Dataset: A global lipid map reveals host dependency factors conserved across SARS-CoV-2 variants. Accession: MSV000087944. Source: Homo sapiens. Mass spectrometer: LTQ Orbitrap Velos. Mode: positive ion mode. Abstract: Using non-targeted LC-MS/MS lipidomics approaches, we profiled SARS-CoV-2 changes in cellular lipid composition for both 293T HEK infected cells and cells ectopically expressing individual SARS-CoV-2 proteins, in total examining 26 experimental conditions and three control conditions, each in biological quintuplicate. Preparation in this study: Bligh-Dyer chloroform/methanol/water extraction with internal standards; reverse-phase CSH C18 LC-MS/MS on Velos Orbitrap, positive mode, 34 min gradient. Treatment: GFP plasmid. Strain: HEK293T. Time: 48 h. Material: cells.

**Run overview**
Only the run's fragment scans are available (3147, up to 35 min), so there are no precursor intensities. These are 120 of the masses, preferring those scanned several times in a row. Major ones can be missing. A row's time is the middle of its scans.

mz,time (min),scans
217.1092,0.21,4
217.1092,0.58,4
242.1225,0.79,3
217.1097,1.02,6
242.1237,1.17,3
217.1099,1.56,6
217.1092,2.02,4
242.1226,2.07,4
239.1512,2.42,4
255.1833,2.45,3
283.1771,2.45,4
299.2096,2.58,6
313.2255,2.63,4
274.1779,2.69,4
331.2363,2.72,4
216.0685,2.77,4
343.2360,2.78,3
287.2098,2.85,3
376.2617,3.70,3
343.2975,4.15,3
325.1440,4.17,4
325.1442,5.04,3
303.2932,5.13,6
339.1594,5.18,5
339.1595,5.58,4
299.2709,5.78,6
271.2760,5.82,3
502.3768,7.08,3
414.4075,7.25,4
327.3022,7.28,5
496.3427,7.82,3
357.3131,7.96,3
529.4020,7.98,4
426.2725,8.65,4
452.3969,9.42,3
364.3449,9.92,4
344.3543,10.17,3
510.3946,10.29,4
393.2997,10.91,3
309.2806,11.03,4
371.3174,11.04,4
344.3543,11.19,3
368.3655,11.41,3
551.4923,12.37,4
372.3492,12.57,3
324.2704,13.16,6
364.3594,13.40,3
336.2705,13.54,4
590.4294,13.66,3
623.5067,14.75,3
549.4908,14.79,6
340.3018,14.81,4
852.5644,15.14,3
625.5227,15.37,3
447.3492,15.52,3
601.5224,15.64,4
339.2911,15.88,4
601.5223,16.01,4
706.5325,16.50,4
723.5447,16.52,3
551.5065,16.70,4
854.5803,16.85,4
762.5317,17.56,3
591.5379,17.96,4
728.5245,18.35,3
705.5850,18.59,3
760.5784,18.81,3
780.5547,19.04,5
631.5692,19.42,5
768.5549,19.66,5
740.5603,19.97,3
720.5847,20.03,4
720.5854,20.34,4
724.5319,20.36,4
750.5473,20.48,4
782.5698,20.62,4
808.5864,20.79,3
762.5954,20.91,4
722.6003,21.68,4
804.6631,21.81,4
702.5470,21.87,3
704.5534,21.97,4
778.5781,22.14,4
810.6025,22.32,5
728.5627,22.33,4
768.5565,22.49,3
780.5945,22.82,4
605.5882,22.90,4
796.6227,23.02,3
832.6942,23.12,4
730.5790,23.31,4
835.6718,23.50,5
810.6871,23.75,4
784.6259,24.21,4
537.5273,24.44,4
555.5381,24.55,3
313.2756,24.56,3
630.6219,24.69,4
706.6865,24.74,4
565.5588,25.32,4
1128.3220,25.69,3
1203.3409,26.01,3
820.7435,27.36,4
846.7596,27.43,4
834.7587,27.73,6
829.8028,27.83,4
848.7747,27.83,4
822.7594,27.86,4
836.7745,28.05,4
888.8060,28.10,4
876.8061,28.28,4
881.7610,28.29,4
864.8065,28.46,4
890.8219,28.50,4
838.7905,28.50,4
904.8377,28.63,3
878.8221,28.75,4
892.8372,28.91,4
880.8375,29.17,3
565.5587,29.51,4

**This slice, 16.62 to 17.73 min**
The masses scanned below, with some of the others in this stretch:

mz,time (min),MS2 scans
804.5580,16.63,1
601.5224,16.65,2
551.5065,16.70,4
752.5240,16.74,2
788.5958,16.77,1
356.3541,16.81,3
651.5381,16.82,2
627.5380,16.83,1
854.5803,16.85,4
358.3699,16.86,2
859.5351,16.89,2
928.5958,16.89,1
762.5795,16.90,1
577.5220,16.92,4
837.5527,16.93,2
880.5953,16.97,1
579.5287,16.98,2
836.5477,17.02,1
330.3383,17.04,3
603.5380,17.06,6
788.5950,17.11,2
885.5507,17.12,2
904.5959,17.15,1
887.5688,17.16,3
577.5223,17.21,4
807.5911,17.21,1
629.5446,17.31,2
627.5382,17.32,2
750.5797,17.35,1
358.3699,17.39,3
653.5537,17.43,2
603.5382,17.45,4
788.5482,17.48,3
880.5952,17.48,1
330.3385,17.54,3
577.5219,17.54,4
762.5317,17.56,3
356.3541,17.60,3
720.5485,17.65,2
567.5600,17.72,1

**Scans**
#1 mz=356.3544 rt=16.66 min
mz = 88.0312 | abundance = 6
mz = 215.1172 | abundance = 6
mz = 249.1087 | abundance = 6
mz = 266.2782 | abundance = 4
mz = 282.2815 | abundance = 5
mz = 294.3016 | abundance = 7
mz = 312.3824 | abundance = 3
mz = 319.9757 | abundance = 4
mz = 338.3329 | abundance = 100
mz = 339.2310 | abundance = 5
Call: Tentative composition C22H46NO2+. Some main peaks are unassigned, so the spectrum may be mixed.

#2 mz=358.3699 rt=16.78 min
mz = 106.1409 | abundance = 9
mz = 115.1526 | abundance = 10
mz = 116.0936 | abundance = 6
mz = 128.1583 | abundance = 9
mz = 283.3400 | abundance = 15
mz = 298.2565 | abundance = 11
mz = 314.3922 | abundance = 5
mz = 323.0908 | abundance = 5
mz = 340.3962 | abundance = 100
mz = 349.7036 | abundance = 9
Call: Tentative composition C22H48NO2+.

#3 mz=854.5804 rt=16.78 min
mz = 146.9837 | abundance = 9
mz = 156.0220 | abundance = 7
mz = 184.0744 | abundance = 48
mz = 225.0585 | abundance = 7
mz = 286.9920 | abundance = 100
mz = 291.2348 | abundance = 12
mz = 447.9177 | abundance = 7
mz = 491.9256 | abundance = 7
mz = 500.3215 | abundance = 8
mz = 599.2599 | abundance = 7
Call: Tentative composition C43H85NO13P+. A better scan would help confirm this.

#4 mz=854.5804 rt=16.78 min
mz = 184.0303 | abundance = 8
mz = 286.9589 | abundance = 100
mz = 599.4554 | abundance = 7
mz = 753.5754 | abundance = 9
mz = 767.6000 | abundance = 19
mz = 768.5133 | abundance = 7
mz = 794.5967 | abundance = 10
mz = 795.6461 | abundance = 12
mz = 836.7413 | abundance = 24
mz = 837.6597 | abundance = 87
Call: Tentative composition C43H85NO13P+. A better scan would help confirm this.

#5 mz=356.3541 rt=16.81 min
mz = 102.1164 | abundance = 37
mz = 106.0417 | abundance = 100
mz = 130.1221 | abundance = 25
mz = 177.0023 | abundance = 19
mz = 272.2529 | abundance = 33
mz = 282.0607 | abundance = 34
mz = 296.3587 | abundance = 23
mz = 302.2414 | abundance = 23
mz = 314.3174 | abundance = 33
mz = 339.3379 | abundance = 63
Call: Ion formula C22H46NO2+; adduct and structure open.

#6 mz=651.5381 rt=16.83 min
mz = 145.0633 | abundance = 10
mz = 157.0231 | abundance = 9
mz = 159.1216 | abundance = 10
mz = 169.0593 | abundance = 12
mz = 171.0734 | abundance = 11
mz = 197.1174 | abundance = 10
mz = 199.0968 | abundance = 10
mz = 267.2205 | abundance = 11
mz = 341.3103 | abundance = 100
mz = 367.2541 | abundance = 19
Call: Tentative composition C43H71O4+. A better scan would help confirm this. Some main peaks are unassigned, so the spectrum may be mixed.

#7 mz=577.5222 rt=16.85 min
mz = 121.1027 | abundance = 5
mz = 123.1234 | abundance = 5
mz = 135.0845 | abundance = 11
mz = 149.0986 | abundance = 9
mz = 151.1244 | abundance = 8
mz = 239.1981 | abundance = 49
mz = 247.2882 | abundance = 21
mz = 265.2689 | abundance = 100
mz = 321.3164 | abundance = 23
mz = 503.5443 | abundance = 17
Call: Tentative composition C37H69O4+. Some main peaks are unassigned, so the spectrum may be mixed.

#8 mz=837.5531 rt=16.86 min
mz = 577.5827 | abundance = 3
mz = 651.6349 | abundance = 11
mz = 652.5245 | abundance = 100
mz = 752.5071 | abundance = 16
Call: A weak lead: PI 34:1, C43H81O13P, [M+H]+. Another ion of the same compound would help confirm this. Confidence 0.67.
Peak assignments:
  m/z 652.5245 C39H73O5P+•

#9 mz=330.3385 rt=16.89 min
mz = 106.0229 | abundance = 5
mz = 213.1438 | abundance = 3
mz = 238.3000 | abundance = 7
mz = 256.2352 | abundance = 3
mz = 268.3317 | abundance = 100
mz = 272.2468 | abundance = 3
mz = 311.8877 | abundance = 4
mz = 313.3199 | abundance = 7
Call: C20H44NO2+; most likely C20H40O2 as [M+NH4]+. No structure assigned.

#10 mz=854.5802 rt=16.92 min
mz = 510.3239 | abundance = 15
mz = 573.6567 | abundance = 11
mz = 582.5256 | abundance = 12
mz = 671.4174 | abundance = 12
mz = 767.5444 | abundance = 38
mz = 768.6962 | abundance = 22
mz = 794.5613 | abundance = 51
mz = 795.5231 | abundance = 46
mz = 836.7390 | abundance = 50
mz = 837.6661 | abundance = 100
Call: Tentative composition C43H85NO13P+.

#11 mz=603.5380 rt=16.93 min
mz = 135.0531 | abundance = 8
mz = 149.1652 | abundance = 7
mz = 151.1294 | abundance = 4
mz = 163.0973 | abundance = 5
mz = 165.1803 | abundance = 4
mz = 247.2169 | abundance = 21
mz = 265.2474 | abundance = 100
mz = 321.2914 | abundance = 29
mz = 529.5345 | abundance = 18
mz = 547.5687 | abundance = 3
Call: Ion formula C39H71O4+; adduct and structure open. A better scan would help confirm this. Some main peaks are unassigned, so the spectrum may be mixed.

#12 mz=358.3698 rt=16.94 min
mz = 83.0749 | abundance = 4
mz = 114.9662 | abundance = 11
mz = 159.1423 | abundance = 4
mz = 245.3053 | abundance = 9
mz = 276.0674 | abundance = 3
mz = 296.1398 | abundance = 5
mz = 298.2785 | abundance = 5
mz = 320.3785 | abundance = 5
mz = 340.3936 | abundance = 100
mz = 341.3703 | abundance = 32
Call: Tentative composition C22H48NO2+. Some main peaks are unassigned, so the spectrum may be mixed.

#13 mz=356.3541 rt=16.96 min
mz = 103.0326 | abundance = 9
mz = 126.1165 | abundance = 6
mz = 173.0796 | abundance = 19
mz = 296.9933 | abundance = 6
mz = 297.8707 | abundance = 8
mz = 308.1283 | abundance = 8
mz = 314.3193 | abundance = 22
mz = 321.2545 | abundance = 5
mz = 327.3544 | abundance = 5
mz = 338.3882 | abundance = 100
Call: Ion formula C22H46NO2+; adduct and structure open. Some main peaks are unassigned, so the spectrum may be mixed.

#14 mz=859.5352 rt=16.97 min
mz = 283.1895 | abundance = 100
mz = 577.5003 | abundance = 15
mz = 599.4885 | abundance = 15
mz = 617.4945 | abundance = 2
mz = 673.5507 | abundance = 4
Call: Elutes with scan 8, and the two masses fit one molecule, C43H81O13P, as [M+H]+ there and [M+Na]+ here. That would make the ion C43H81NaO13P+.
Peak assignments:
  m/z 599.4885 C33H68NaO7+
  m/z 283.1895 C14H28NaO4+

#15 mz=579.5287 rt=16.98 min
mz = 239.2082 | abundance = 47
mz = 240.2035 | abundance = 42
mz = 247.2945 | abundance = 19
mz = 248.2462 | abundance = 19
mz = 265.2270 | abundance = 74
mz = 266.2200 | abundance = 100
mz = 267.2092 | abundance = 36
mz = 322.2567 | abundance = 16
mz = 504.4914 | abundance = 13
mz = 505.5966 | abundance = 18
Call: Tentative composition C37H69O4+. The selected precursor is its M+2 isotope peak.

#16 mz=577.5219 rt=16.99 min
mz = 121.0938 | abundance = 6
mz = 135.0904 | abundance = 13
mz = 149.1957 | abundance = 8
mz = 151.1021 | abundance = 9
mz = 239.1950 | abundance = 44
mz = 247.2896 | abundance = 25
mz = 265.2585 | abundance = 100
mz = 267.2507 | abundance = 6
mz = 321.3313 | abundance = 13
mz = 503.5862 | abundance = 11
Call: Ion formula C37H69O4+; adduct and structure open. A better scan would help confirm this. Some main peaks are unassigned, so the spectrum may be mixed.

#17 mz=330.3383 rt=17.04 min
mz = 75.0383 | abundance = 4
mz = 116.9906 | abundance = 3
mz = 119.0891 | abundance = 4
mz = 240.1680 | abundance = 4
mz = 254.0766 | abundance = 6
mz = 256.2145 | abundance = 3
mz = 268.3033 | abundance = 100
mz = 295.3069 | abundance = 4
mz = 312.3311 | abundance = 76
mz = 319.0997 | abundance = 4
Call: Tentative composition C20H44NO2+. Some main peaks are unassigned, so the spectrum may be mixed.

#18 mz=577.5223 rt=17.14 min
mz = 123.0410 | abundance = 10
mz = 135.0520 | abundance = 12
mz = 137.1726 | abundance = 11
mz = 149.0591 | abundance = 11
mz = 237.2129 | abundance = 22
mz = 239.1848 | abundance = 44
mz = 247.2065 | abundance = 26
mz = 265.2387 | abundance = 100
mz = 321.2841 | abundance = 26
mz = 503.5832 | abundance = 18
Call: Ion formula C37H69O4+; adduct and structure open. A better scan would help confirm this. Some main peaks are unassigned, so the spectrum may be mixed.

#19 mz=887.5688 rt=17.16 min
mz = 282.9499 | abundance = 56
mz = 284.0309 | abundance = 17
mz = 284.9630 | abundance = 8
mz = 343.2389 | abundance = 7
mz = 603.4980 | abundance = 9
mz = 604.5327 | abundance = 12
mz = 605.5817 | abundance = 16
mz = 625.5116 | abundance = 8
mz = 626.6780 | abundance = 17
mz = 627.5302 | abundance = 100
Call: A weak lead: PI 38:4, C47H83O13P, [M+H]+. Confidence 0.68.
Peak assignments:
  m/z 282.9499 C6H4O11P+

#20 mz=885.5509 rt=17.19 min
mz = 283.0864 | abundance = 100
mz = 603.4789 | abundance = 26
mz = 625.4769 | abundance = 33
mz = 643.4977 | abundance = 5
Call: Tentative composition C45H83NaO13P+. A better scan would help confirm this.

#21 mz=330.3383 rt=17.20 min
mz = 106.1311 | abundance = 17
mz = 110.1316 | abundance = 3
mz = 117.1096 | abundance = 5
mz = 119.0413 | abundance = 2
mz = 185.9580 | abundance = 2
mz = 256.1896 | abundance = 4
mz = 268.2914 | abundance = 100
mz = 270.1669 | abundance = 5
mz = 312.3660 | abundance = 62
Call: Ion formula C20H44NO2+; adduct and structure open. Some main peaks are unassigned, so the spectrum may be mixed.

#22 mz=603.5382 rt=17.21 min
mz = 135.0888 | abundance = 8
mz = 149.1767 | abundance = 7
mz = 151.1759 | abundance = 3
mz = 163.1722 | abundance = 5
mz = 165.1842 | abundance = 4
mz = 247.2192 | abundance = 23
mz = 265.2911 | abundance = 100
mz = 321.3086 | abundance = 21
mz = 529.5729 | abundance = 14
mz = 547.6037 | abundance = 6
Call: Tentative composition C39H71O4+. Confidence 0.76.
Peak assignments:
  m/z 265.2911 C19H37+

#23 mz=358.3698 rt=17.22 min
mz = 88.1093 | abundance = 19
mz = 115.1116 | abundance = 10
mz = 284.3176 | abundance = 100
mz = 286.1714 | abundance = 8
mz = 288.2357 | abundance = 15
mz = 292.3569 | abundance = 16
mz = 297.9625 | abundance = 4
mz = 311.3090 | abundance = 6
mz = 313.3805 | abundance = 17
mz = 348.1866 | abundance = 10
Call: Ion formula C22H48NO2+; adduct and structure open.

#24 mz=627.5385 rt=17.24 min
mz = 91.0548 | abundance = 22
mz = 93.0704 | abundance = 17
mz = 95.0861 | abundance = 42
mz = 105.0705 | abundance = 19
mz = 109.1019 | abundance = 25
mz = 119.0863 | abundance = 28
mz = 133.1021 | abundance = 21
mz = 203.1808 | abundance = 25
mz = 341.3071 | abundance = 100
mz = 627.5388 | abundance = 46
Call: Tentative composition C41H71O4+.
Peak assignments:
  m/z 627.5388 C41H71O4+ (precursor)
  m/z 341.3071 C21H41O3+
  m/z 203.1808 C15H23+
  m/z 133.1021 C10H13+
  m/z 119.0863 C9H11+
  m/z 109.1019 C8H13+
  m/z 105.0705 C8H9+
  m/z 95.0861 C7H11+
  m/z 93.0704 C7H9+
  m/z 91.0548 C7H7+

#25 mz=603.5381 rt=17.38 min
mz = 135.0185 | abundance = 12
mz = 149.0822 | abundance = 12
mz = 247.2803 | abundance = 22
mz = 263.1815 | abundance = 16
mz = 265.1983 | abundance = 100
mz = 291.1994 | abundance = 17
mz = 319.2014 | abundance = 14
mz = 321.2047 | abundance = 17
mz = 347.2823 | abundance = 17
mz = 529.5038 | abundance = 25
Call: Tentative composition C39H71O4+. Some main peaks are unassigned, so the spectrum may be mixed.

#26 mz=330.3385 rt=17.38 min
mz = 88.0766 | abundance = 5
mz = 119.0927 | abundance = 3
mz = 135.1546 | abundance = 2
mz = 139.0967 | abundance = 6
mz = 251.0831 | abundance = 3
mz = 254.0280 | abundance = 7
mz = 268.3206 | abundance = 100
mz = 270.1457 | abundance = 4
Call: Tentative composition C20H44NO2+.

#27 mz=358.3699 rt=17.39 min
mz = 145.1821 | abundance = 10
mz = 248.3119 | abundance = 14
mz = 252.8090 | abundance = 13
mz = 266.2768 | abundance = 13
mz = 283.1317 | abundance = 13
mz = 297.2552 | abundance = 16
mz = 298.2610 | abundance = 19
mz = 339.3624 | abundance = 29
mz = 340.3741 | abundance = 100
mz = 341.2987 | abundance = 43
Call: Tentative composition C22H48NO2+.

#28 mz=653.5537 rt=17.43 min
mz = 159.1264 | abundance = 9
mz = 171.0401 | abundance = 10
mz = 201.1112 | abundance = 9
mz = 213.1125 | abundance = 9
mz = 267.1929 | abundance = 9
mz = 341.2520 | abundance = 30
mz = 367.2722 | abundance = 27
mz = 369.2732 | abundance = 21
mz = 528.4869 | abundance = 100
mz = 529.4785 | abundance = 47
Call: Ion formula C43H73O4+; adduct and structure open. A better scan would help confirm this. Some main peaks are unassigned, so the spectrum may be mixed.

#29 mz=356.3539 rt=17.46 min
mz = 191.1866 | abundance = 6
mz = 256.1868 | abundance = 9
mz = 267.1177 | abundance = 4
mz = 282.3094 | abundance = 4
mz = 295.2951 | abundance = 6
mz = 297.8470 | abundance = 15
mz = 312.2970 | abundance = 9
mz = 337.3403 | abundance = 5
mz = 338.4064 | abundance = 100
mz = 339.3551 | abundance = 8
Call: Tentative composition C22H46NO2+. Some main peaks are unassigned, so the spectrum may be mixed.

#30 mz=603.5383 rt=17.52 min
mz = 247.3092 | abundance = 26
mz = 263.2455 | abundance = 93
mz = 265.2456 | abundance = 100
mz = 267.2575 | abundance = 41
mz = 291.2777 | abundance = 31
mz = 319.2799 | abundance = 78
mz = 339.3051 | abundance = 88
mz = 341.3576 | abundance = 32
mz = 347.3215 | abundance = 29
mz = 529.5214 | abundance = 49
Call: Tentative composition C39H71O4+. A better scan would help confirm this. Some main peaks are unassigned, so the spectrum may be mixed.

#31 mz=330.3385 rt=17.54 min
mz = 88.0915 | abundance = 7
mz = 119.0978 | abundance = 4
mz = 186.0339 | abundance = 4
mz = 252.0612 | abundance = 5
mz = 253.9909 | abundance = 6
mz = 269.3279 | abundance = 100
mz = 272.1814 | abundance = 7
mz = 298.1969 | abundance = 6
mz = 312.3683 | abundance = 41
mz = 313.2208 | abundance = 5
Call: Tentative composition C20H44NO2+.

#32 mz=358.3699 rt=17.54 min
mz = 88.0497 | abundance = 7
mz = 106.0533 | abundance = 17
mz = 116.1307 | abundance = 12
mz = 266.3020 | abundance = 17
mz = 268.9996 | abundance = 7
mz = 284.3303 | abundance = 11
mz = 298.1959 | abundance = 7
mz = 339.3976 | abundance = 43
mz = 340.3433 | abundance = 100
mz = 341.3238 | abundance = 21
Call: Tentative composition C22H48NO2+. Some main peaks are unassigned, so the spectrum may be mixed.

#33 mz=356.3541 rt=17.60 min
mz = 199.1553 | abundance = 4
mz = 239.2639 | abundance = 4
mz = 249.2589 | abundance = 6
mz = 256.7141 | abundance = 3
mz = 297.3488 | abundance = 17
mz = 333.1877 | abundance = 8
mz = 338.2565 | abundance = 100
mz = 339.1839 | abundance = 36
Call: Tentative composition C22H46NO2+. Some main peaks are unassigned, so the spectrum may be mixed.

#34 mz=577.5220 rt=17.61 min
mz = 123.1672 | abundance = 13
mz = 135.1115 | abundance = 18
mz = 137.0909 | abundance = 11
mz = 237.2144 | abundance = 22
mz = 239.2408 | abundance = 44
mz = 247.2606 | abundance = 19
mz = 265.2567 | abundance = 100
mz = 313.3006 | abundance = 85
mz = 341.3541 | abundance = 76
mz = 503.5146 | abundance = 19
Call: Tentative composition C37H69O4+. A better scan would help confirm this. Some main peaks are unassigned, so the spectrum may be mixed.

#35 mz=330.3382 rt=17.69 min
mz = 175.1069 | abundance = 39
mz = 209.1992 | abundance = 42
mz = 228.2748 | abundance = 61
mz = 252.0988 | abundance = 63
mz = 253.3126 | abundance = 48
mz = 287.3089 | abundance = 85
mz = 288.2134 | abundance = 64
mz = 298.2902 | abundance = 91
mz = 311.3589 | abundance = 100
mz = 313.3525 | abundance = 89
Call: Tentative composition C20H44NO2+. Some main peaks are unassigned, so the spectrum may be mixed.

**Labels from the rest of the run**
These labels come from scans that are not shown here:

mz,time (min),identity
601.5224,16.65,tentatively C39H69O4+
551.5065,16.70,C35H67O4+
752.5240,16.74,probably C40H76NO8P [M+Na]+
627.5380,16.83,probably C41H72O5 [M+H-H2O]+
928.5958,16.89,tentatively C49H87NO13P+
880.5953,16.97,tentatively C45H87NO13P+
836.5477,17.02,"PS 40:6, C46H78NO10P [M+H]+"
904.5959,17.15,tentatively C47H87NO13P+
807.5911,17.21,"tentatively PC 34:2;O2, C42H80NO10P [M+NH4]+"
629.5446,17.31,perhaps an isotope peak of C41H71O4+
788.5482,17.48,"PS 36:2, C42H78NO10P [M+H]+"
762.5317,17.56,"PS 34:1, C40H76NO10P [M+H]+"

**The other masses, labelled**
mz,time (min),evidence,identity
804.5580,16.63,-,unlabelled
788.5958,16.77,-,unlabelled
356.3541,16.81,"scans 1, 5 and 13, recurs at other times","tentatively C22H46NO2+ (the spectrum may be mixed) (perhaps background, or a peak's tail)"
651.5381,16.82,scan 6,tentatively C43H71O4+ (the spectrum may be mixed)
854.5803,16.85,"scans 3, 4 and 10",tentatively C43H85NO13P+
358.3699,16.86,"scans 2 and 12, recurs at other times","tentatively C22H48NO2+ (perhaps background, or a peak's tail)"
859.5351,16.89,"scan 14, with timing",probably [M+Na]+ of the molecule that gives 837.5527 (tentatively PI 34:1)
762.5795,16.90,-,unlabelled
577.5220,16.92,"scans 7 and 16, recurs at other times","tentatively C37H69O4+ (the spectrum may be mixed) (perhaps background, or a peak's tail)"
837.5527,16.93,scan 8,"tentatively PI 34:1, C43H81O13P [M+H]+"
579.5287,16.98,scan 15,perhaps an isotope peak of C37H69O4+
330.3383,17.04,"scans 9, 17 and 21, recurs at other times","probably C20H40O2 [M+NH4]+ (perhaps background, or a peak's tail)"
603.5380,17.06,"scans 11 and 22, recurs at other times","probably C39H71O4+ (the spectrum may be mixed) (perhaps background, or a peak's tail)"
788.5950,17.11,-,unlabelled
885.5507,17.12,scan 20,tentatively C45H83NaO13P+
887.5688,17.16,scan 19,"tentatively PI 38:4, C47H83O13P [M+H]+"
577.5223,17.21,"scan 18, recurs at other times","probably C37H69O4+ (the spectrum may be mixed) (perhaps background, or a peak's tail)"
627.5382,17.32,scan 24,tentatively C41H71O4+
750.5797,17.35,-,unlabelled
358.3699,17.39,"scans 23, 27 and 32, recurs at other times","probably C22H48NO2+ (perhaps background, or a peak's tail)"
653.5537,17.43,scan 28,probably C43H73O4+ (the spectrum may be mixed)
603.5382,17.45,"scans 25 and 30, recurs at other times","tentatively C39H71O4+ (the spectrum may be mixed) (perhaps background, or a peak's tail)"
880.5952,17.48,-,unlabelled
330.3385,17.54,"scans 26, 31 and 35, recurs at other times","tentatively C20H44NO2+ (perhaps background, or a peak's tail)"
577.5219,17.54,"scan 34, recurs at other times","tentatively C37H69O4+ (the spectrum may be mixed) (perhaps background, or a peak's tail)"
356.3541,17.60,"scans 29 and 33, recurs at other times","tentatively C22H46NO2+ (the spectrum may be mixed) (perhaps background, or a peak's tail)"
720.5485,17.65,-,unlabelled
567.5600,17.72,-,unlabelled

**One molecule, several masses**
- At 16.93 min, 2 masses probably come from one molecule, tentatively PI 34:1 (C43H81O13P): 837.5527 [M+H]+ and 859.5351 [M+Na]+.